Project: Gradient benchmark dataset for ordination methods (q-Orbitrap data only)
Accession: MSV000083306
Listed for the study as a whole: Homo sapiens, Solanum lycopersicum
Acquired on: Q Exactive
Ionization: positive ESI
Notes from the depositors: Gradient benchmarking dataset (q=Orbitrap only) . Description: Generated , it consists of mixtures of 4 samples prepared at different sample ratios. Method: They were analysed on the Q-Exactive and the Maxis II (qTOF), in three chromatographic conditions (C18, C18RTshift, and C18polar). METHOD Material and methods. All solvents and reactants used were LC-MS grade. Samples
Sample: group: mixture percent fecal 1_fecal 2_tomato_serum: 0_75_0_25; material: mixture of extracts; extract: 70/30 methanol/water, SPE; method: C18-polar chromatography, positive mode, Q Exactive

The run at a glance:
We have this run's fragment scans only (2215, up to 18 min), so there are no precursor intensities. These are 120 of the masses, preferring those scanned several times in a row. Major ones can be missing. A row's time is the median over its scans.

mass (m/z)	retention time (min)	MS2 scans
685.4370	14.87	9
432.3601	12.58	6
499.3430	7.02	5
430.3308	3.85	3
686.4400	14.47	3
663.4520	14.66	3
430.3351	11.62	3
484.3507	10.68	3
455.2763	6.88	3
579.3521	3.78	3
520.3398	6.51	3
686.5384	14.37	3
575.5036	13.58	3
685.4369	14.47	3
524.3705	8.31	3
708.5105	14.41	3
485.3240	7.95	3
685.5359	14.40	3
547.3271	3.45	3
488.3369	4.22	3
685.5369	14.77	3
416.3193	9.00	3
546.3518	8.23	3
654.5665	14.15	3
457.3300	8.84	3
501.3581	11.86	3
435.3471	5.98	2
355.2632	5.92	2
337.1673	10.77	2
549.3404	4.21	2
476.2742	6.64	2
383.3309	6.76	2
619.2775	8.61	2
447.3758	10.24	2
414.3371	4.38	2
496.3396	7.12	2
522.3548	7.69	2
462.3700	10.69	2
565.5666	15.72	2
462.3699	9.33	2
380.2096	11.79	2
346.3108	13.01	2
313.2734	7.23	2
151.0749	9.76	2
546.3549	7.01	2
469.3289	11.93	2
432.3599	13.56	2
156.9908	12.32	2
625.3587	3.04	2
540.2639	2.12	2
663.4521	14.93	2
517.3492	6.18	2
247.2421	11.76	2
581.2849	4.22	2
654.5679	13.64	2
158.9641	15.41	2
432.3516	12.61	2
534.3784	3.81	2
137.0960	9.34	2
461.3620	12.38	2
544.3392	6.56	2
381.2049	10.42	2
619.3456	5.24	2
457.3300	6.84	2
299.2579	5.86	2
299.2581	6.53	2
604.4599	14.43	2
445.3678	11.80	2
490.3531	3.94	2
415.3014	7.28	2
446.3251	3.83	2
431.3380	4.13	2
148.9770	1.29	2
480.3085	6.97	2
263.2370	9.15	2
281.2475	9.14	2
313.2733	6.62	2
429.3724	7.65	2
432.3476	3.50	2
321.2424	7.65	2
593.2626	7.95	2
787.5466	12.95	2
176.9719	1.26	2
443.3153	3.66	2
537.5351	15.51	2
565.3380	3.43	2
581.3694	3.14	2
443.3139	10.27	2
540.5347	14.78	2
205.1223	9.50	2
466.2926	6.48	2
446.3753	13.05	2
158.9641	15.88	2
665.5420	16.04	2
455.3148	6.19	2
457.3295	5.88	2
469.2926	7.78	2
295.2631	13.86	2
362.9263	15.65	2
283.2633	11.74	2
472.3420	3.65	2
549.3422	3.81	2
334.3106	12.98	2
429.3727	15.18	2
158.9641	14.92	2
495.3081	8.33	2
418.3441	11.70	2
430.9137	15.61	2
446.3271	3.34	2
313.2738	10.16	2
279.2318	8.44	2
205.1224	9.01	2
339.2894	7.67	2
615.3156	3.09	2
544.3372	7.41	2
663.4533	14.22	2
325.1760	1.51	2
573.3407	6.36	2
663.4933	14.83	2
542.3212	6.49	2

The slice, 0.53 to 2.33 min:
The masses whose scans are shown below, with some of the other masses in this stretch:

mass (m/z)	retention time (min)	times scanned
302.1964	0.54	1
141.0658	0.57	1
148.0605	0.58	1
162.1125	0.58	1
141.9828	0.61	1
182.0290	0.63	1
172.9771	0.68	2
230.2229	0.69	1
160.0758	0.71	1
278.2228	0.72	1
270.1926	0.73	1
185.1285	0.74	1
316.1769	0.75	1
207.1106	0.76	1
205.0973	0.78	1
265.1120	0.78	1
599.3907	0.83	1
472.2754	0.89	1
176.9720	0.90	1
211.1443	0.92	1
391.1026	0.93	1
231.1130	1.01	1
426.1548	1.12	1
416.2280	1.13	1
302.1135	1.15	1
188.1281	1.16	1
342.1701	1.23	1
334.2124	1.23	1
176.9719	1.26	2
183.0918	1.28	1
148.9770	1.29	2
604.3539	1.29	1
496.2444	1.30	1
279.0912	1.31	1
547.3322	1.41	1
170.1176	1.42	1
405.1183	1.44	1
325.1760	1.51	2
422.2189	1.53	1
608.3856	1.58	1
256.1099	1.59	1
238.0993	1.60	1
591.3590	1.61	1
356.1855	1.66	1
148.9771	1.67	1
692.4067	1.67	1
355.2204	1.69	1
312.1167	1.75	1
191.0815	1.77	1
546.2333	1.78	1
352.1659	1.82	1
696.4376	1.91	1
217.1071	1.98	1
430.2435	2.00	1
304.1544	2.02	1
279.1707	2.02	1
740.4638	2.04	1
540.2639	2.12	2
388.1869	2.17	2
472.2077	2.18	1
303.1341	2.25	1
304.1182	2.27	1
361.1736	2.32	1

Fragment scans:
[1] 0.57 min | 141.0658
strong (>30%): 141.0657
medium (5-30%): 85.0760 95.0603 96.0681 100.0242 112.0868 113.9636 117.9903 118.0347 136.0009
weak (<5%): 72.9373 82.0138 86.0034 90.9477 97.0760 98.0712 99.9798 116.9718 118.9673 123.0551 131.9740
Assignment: C6H9N2O2+; most likely C6H8N2O2 as [M+H]+. No structure assigned.

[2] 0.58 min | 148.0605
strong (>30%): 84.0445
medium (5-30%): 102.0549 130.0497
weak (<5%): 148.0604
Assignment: [M+H]+ of C5H9NO4: glutamic acid, NC(CCC(=O)O)C(=O)O. Confidence 0.93. Class: Carboxylic acids and derivatives.
Fragment ions:
- 148.0604: C5H10NO4+ (precursor)
- 130.0497: C5H8NO3+ (H2O lost)
- 102.0549: C4H8NO2+ (CH2O2 lost)
- 84.0445: C4H6NO+ (CH2O2 + H2O lost)
Ranked candidates for C5H9NO4 [M+H]+:
- glutamic acid, NC(CCC(=O)O)C(=O)O 0.93
- other 0.07

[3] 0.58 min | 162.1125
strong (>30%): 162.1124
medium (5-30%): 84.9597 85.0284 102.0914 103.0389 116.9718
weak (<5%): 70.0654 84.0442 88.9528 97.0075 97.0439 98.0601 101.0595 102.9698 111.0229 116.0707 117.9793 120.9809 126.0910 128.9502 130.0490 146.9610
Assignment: The ion is C7H16NO3+. Confidence 1.00. Class: Organonitrogen compounds.
Fragment ions:
- 162.1124: C7H16NO3+ (precursor)
- 126.0910: C7H12NO+ (2 H2O lost)
- 116.0707: C5H10NO2+ (C2H6O lost)
- 103.0389: C4H7O3+ (C3H9N lost)
- 102.0914: C5H12NO+ (C2H4O2 lost)
- 101.0595: C5H9O2+ (C2H7NO lost)
- 98.0601: C5H8NO+
- 85.0284: C4H5O2+
- 84.0442: C4H6NO+
- 70.0654: C4H8N+ (C3H8O3 lost)

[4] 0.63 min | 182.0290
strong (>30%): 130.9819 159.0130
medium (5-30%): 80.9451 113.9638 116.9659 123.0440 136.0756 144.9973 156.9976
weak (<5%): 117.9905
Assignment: No confident match or formula.

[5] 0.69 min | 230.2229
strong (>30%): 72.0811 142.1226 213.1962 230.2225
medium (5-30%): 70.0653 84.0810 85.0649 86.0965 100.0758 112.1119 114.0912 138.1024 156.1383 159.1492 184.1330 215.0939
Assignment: C12H28N3O+; most likely C12H27N3O as [M+H]+. No structure assigned. Confidence 0.98. Class: Carboximidic acids and derivatives.
Fragment ions:
- 230.2225: C12H28N3O+ (precursor)
- 213.1962: C12H25N2O+ (NH3 lost)
- 159.1492: C8H19N2O+ (C4H9N lost)
- 156.1383: C9H18NO+ (C3H10N2 lost)
- 142.1226: C8H16NO+ (C4H12N2 lost)
- 114.0912: C6H12NO+
- 112.1119: C7H14N+
- 100.0758: C5H10NO+
- 86.0965: C5H12N+
- 85.0649: C5H9O+
- 84.0810: C5H10N+
- 72.0811: C4H10N+
- 70.0653: C4H8N+
Ranked candidates for C12H27N3O [M+H]+:
- CCCCC(=O)NCCCNCCCCN (in silico) 0.08
- CC(C)CC(=O)NCCCNCCCCN (in silico) 0.03
- CC(C)CC(=O)NCCCCNCCCN (in silico) 0.03
- other 0.86

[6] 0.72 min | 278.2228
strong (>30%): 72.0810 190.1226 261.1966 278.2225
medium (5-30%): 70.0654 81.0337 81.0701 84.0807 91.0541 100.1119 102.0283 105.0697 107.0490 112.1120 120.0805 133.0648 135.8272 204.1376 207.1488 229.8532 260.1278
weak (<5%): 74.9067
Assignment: C16H28N3O+; most likely C16H27N3O as [M+H]+. No structure assigned. Confidence 0.82.
Fragment ions:
- 278.2225: C16H28N3O+ (precursor)
- 261.1966: C16H25N2O+ (NH3 lost)
- 207.1488: C12H19N2O+ (C4H9N lost)
- 204.1376: C13H18NO+ (C3H10N2 lost)
- 190.1226: C12H16NO+ (C4H12N2 lost)
- 133.0648: C9H9O+
- 120.0805: C8H10N+
- 112.1120: C7H14N+
- 107.0490: C7H7O+
- 105.0697: C8H9+
- 100.1119: C6H14N+
- 91.0541: C7H7+
- 84.0807: C5H10N+
- 81.0701: C6H9+
- 81.0337: C5H5O+
- 72.0810: C4H10N+
- 70.0654: C4H8N+
Ranked candidates for C16H27N3O [M+H]+:
- NCCCCNCCCNC(=O)CCc1ccccc1 (in silico) 0.07
- CCc1ccc(C(=O)NCCCNCCCCN)cc1 (in silico) 0.07
- Cc1ccc(C)c(C(=O)NCCCNCCCCN)c1 (in silico) 0.06
- other 0.80

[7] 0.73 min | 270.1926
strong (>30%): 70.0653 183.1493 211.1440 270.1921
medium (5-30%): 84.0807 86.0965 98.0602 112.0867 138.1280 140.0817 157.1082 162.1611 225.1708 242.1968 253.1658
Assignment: Tentatively cyclo(L-Leu-Arg), CC(C)CC1NC(=O)C(CCCNC(=N)N)NC1=O or a related isomer (C12H23N5O2, [M+H]+). Confidence 0.54. Class: Carboxylic acids and derivatives.
Fragment ions:
- 270.1921: C12H24N5O2+ (precursor)
- 253.1658: C12H21N4O2+ (NH3 lost)
- 242.1968: C11H24N5O+ (CO lost)
- 225.1708: C11H21N4O+ (CH3NO lost)
- 211.1440: C11H19N2O2+ (CH5N3 lost)
- 183.1493: C10H19N2O+ (C2H5N3O lost)
- 157.1082: C6H13N4O+
- 140.0817: C6H10N3O+
- 138.1280: C9H16N+
- 112.0867: C5H10N3+
- 98.0602: C5H8NO+
- 86.0965: C5H12N+
- 84.0807: C5H10N+
- 70.0653: C4H8N+

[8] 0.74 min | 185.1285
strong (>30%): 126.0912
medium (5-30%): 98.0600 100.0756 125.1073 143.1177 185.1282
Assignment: The ion is C9H17N2O2+. Confidence 1.00. Class: Pyrrolidines.
Fragment ions:
- 185.1282: C9H17N2O2+ (precursor)
- 143.1177: C7H15N2O+ (C2H2O lost)
- 126.0912: C7H12NO+ (C2H5NO lost)
- 125.1073: C7H13N2+ (C2H4O2 lost)
- 100.0756: C5H10NO+ (C4H7NO lost)
- 98.0600: C5H8NO+ (C4H9NO lost)

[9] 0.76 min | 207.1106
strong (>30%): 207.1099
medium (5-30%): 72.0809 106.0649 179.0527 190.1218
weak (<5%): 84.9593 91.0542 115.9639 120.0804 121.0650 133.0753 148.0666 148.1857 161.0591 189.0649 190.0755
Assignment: The ion is C9H16N2NaO2+. Another ion of the same compound would help confirm this.

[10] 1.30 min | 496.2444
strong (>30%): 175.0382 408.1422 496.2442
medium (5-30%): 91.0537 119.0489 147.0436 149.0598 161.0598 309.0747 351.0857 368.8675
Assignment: C27H34N3O6+; most likely C27H33N3O6 as [M+H]+. No structure assigned. Confidence 0.91.
Fragment ions:
- 496.2442: C27H34N3O6+ (precursor)
- 351.0857: C20H15O6+
- 309.0747: C18H13O5+
- 175.0382: C10H7O3+
- 161.0598: C10H9O2+
- 149.0598: C9H9O2+
- 147.0436: C9H7O2+
- 119.0489: C8H7O+
- 91.0537: C7H7+
Ranked candidates for C27H33N3O6 [M+H]+:
- COc1c2ccc(c1OC)Oc1cc(ccc1O)C=CC(=O)NCCCNCCCCNC(=O)C=C2 0.09
- COc1ccc2cc1Oc1cc(cc(OC)c1O)C=CC(=O)NCCCCNCCCNC(=O)C=C2 0.06
- COc1cc2ccc1Oc1cc(cc(OC)c1O)C=CC(=O)NCCCCNCCCNC(=O)C=C2 (in silico) 0.04
- COc1cc2ccc1Oc1cc(cc(OC)c1O)C=CC(=O)NCCCNCCCCNC(=O)C=C2 (in silico) 0.03
- other 0.78

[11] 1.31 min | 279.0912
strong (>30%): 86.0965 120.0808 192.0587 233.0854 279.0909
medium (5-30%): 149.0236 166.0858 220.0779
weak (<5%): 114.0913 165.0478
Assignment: C12H15N4O2S+; most likely C12H14N4O2S as [M+H]+. No structure assigned. Confidence 0.90.
Fragment ions:
- 279.0909: C12H15N4O2S+ (precursor)
- 233.0854: C11H13N4S+ (CH2O2 lost)
- 192.0587: C9H10N3S+ (C3H5NO2 lost)
- 166.0858: C9H12NO2+
- 165.0478: C8H9N2S+
- 120.0808: C8H10N+
- 114.0913: C6H12NO+

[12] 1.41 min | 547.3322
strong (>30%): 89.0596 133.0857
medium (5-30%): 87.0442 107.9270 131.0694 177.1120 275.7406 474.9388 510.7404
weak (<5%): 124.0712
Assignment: Likely dodecaethylene glycol, OCCOCCOCCOCCOCCOCCOCCOCCOCCOCCOCCOCCO or a close isomer (C24H50O13, [M+H]+). Confidence 0.81. Class: Organooxygen compounds.
Fragment ions:
- 177.1120: C8H17O4+
- 133.0857: C6H13O3+
- 131.0694: C6H11O3+
- 89.0596: C4H9O2+
- 87.0442: C4H7O2+
Ranked candidates for C24H50O13 [M+H]+:
- dodecaethylene glycol, OCCOCCOCCOCCOCCOCCOCCOCCOCCOCCOCCOCCO 0.42
- other 0.58

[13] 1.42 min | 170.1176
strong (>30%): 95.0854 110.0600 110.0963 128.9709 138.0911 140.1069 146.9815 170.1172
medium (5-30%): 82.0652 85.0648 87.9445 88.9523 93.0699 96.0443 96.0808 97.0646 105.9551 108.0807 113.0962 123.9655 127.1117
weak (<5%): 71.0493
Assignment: The ion is C9H16NO2+. Confidence 0.99.
Fragment ions:
- 170.1172: C9H16NO2+ (precursor)
- 140.1069: C8H14NO+ (CH2O lost)
- 138.0911: C8H12NO+ (CH4O lost)
- 127.1117: C8H15O+ (HNCO lost)
- 113.0962: C7H13O+ (C2H3NO lost)
- 110.0963: C7H12N+ (C2H4O2 lost)
- 110.0600: C6H8NO+ (C3H8O lost)
- 108.0807: C7H10N+ (C2H6O2 lost)
- 97.0646: C6H9O+ (C3H7NO lost)
- 96.0808: C6H10N+ (C3H6O2 lost)
- 96.0443: C5H6NO+ (C4H10O lost)
- 95.0854: C7H11+ (C2H5NO2 lost)
- 93.0699: C7H9+ (C2H7NO2 lost)
- 85.0648: C5H9O+ (C4H7NO lost)
- 82.0652: C5H8N+ (C4H8O2 lost)
- 71.0493: C4H7O+ (C5H9NO lost)

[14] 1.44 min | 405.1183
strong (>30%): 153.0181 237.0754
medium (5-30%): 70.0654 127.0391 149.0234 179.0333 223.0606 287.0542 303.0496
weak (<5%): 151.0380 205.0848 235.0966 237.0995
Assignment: C20H21O9+; most likely C20H20O9 as [M+H]+. No structure assigned. Confidence 0.84.
Fragment ions:
- 303.0496: C15H11O7+
- 287.0542: C15H11O6+
- 237.0754: C12H13O5+
- 235.0966: C13H15O4+
- 223.0606: C11H11O5+
- 205.0848: C12H13O3+
- 179.0333: C9H7O4+
- 153.0181: C7H5O4+
- 151.0380: C8H7O3+
- 149.0234: C8H5O3+
- 127.0391: C6H7O3+

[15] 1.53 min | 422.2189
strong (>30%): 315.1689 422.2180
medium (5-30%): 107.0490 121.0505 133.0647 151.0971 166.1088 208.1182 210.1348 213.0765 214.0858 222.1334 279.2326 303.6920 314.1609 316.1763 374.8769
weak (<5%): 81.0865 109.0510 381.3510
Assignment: Small ions: 166.1088 C7H12N5+, 121.0505 C5H5N4+, 109.0510 C4H5N4+, 107.0490 C7H7O+. Candidate ion formulas, none certain: C23H28N5O3+, score 0.39.

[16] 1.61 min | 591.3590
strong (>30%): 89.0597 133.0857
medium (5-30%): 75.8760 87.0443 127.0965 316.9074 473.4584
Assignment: Likely HO-PEG13-OH, OCCOCCOCCOCCOCCOCCOCCOCCOCCOCCOCCOCCOCCO or a close isomer (C26H54O14, [M+H]+). Confidence 0.81. Class: Organooxygen compounds.
Fragment ions:
- 133.0857: C6H13O3+
- 89.0597: C4H9O2+
- 87.0443: C4H7O2+
Ranked candidates for C26H54O14 [M+H]+:
- HO-PEG13-OH, OCCOCCOCCOCCOCCOCCOCCOCCOCCOCCOCCOCCOCCO 0.47
- other 0.53

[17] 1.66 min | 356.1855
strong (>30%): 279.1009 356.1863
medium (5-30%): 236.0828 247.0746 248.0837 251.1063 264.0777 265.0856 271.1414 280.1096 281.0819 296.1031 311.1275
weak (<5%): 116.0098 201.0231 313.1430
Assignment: C21H26NO4+; most likely C21H26NO4 as [M]+. No structure assigned. Confidence 0.97. Class: Aporphines.
Fragment ions:
- 356.1863: C21H26NO4+ (precursor)
- 313.1430: C19H21O4+ (C2H5N lost)
- 311.1275: C19H19O4+ (C2H7N lost)
- 296.1031: C18H16O4+•
- 280.1096: C18H16O3+•
- 279.1009: C18H15O3+
- 251.1063: C17H15O2+
- 236.0828: C16H12O2+•
Ranked candidates for C21H26NO4 [M]+:
- Xanthoplanine, COc1cc2c(cc1O)CC1c3c(cc(OC)c(OC)c3-2)CC[N+]1(C)C 0.21
- Menisperine, COc1ccc2c(c1O)-c1c(OC)c(OC)cc3c1C(C2)[N+](C)(C)CC3 0.09
- N-Methylcorydine, COc1cc2c3c(c1O)-c1c(ccc(OC)c1OC)CC3[N+](C)(C)CC2 0.09
- COc1cc2c(cc1OC)-c1c(O)c(OC)cc3c1C(C2)[N+](C)(C)CC3 0.05
- COc1cc2c(cc1O)-c1c(OC)c(OC)cc3c1C(C2)[N+](C)(C)CC3 0.03
- other 0.53

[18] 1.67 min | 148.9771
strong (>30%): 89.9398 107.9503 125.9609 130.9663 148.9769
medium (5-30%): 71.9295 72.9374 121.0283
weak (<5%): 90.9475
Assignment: Reads as inorganic or metal-containing ion. Confidence 0.80.

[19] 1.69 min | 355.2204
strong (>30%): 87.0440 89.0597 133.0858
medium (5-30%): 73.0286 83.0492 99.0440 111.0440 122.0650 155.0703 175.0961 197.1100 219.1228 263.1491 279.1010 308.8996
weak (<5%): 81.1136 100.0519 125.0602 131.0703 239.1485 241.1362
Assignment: Small ions: 155.0703 C8H11O3+, 133.0858 C6H13O3+, 111.0440 C6H7O2+, 99.0440 C5H7O2+, 89.0597 C4H9O2+, 87.0440 C4H7O2+, 83.0492 C5H7O+, 73.0286 C3H5O2+.

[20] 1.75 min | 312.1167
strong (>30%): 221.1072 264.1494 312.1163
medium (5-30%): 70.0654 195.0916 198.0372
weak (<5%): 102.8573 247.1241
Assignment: Likely 6-piperazin-1-ylbenzo[b][1,4]benzothiazepine 11-oxide, O=S1c2ccccc2N=C(N2CCNCC2)c2ccccc21 (C17H17N3OS, [M+H]+). Confidence 0.77. Class: Benzothiazepines.
Fragment ions:
- 312.1163: C17H18N3OS+ (precursor)
- 264.1494: C17H18N3+ (OS lost)
- 221.1072: C15H13N2+ (C2H5NOS lost)
- 198.0372: C12H8NS+
- 195.0916: C13H11N2+
- 70.0654: C4H8N+
Ranked candidates for C17H17N3OS [M+H]+:
- 6-piperazin-1-ylbenzo[b][1,4]benzothiazepine 11-oxide, O=S1c2ccccc2N=C(N2CCNCC2)c2ccccc21 0.77
- other 0.23

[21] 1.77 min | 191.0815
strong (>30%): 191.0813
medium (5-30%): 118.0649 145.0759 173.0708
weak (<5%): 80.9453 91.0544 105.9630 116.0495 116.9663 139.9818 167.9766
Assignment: C10H11N2O2+; most likely C10H10N2O2 as [M+H]+. No structure assigned. A better scan would help confirm this. Confidence 0.85.
Fragment ions:
- 191.0813: C10H11N2O2+ (precursor)
- 173.0708: C10H9N2O+ (H2O lost)
- 145.0759: C9H9N2+ (CH2O2 lost)
- 118.0649: C8H8N+ (C2H3NO2 lost)
- 116.0495: C8H6N+ (C2H5NO2 lost)
- 91.0544: C7H7+
Ranked candidates for C10H10N2O2 [M+H]+:
- 6,7-dimethyl-1,4-dihydroquinoxaline-2,3-dione, Cc1cc2[nH]c(=O)c(=O)[nH]c2cc1C 0.11
- other 0.89

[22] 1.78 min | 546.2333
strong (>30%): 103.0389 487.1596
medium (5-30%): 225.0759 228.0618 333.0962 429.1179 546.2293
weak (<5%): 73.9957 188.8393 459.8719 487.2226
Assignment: Losses from the precursor: C3H9N to 487.1596. Small ions: 103.0389 C4H7O3+.

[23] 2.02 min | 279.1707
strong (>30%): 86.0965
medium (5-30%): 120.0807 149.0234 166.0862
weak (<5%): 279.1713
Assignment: Likely H-Leu-Phe-OH, CC(C)CC(N)C(=O)NC(Cc1ccccc1)C(=O)O or a close isomer (C15H22N2O3, [M+H]+). Confidence 0.73. Class: Carboxylic acids and derivatives.
Fragment ions:
- 279.1713: C15H23N2O3+ (precursor)
- 166.0862: C9H12NO2+
- 149.0234: C8H5O3+
- 120.0807: C8H10N+
- 86.0965: C5H12N+
Ranked candidates for C15H22N2O3 [M+H]+:
- H-Leu-Phe-OH, CC(C)CC(N)C(=O)NC(Cc1ccccc1)C(=O)O 0.26
- H-Ile-Phe, CCC(C)C(N)C(=O)NC(Cc1ccccc1)C(=O)O 0.06
- other 0.68

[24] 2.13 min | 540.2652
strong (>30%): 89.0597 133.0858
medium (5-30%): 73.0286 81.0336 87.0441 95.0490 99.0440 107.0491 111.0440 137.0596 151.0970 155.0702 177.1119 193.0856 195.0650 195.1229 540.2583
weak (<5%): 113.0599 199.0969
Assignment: Ion C23H42NO13+; neutral C23H38O13, RDBE 5; structure open.
Fragment ions:
- 199.0969: C10H15O4+
- 195.1229: C8H19O5+
- 195.0650: C10H11O4+
- 193.0856: C11H13O3+
- 177.1119: C8H17O4+
- 155.0702: C8H11O3+
- 151.0970: C6H15O4+
- 137.0596: C8H9O2+
- 133.0858: C6H13O3+
- 113.0599: C6H9O2+
- 111.0440: C6H7O2+
- 107.0491: C7H7O+
- 99.0440: C5H7O2+
- 95.0490: C6H7O+
- 89.0597: C4H9O2+
- 87.0441: C4H7O2+
- 81.0336: C5H5O+
- 73.0286: C3H5O2+

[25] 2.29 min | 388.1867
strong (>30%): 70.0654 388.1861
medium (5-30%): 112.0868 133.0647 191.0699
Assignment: Best ion formula, uncertain: C20H26N3O5+. Another ion of the same compound would help confirm this. Confidence 0.79.
Fragment ions:
- 388.1861: C20H26N3O5+ (precursor)
- 191.0699: C11H11O3+
- 133.0647: C9H9O+
- 112.0868: C5H10N3+
- 70.0654: C4H8N+

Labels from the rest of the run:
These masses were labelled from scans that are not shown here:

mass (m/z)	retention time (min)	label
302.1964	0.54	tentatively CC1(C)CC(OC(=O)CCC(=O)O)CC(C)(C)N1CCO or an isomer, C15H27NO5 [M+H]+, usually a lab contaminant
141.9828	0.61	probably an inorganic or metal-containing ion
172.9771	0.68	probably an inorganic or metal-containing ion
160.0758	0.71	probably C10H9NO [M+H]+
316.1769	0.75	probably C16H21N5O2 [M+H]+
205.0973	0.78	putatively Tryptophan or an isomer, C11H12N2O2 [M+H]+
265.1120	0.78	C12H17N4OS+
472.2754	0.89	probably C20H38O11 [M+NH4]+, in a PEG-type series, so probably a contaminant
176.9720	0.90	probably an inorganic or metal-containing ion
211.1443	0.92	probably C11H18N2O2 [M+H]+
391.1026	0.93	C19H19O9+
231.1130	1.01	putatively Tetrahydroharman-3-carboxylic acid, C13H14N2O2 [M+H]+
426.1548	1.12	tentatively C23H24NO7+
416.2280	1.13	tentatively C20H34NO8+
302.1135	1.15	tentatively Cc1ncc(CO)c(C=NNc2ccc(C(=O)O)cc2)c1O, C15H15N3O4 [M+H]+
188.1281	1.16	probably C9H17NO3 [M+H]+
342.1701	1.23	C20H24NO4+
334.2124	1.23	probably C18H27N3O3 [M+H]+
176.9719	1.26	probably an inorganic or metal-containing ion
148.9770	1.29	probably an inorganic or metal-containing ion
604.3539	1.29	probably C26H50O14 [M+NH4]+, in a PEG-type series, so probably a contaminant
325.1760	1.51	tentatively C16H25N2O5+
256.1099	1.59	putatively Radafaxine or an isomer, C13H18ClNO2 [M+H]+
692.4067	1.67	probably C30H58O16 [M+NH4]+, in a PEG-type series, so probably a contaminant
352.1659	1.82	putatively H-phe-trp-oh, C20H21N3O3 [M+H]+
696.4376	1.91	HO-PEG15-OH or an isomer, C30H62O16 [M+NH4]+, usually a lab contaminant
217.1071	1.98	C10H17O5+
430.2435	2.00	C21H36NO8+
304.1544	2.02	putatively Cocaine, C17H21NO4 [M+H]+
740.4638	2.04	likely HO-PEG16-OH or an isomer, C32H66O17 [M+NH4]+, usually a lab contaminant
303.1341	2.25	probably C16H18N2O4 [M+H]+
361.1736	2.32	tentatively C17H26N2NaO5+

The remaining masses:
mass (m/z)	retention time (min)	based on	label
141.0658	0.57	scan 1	probably C6H8N2O2 [M+H]+
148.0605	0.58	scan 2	glutamic acid, C5H9NO4 [M+H]+
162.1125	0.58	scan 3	C7H16NO3+
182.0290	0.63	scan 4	not assigned
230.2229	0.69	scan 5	probably C12H27N3O [M+H]+
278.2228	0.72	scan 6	probably C16H27N3O [M+H]+
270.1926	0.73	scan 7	tentatively cyclo(L-Leu-Arg) or an isomer, C12H23N5O2 [M+H]+
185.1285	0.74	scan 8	C9H17N2O2+
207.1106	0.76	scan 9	probably C9H16N2NaO2+
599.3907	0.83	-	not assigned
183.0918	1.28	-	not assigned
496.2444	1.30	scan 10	probably C27H33N3O6 [M+H]+
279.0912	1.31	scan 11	probably C12H14N4O2S [M+H]+
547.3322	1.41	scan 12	likely dodecaethylene glycol or an isomer, C24H50O13 [M+H]+, usually a lab contaminant
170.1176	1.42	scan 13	C9H16NO2+
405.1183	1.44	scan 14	probably C20H20O9 [M+H]+
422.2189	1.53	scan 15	not assigned
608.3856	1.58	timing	probably [M+NH4]+ of the molecule that gives 591.3590 (likely HO-PEG13-OH or an isomer), usually a lab contaminant
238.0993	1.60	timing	probably [M+H-H2O]+ of the molecule that gives 256.1099 (putatively Radafaxine or an isomer)
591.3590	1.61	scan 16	likely HO-PEG13-OH or an isomer, C26H54O14 [M+H]+, usually a lab contaminant
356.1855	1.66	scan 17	probably C21H26NO4 [M]+
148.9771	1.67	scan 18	probably an inorganic or metal-containing ion
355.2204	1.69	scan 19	not assigned
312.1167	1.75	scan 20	likely 6-piperazin-1-ylbenzo[b][1,4]benzothiazepine 11-oxide, C17H17N3OS [M+H]+
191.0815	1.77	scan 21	probably C10H10N2O2 [M+H]+
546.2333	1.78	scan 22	not assigned
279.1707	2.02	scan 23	likely H-Leu-Phe-OH or an isomer, C15H22N2O3 [M+H]+
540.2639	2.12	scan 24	C23H42NO13+
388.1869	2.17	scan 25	tentatively C20H26N3O5+
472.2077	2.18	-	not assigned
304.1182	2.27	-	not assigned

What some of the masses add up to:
- At 1.59 min, 2 masses probably come from one molecule, putatively Radafaxine or an isomer (C13H18ClNO2): 256.1099 [M+H]+ and 238.0993 [M+H-H2O]+.
- At 1.61 min, 2 masses probably come from one molecule, likely HO-PEG13-OH or an isomer (C26H54O14), usually a lab contaminant: 591.3590 [M+H]+ and 608.3856 [M+NH4]+.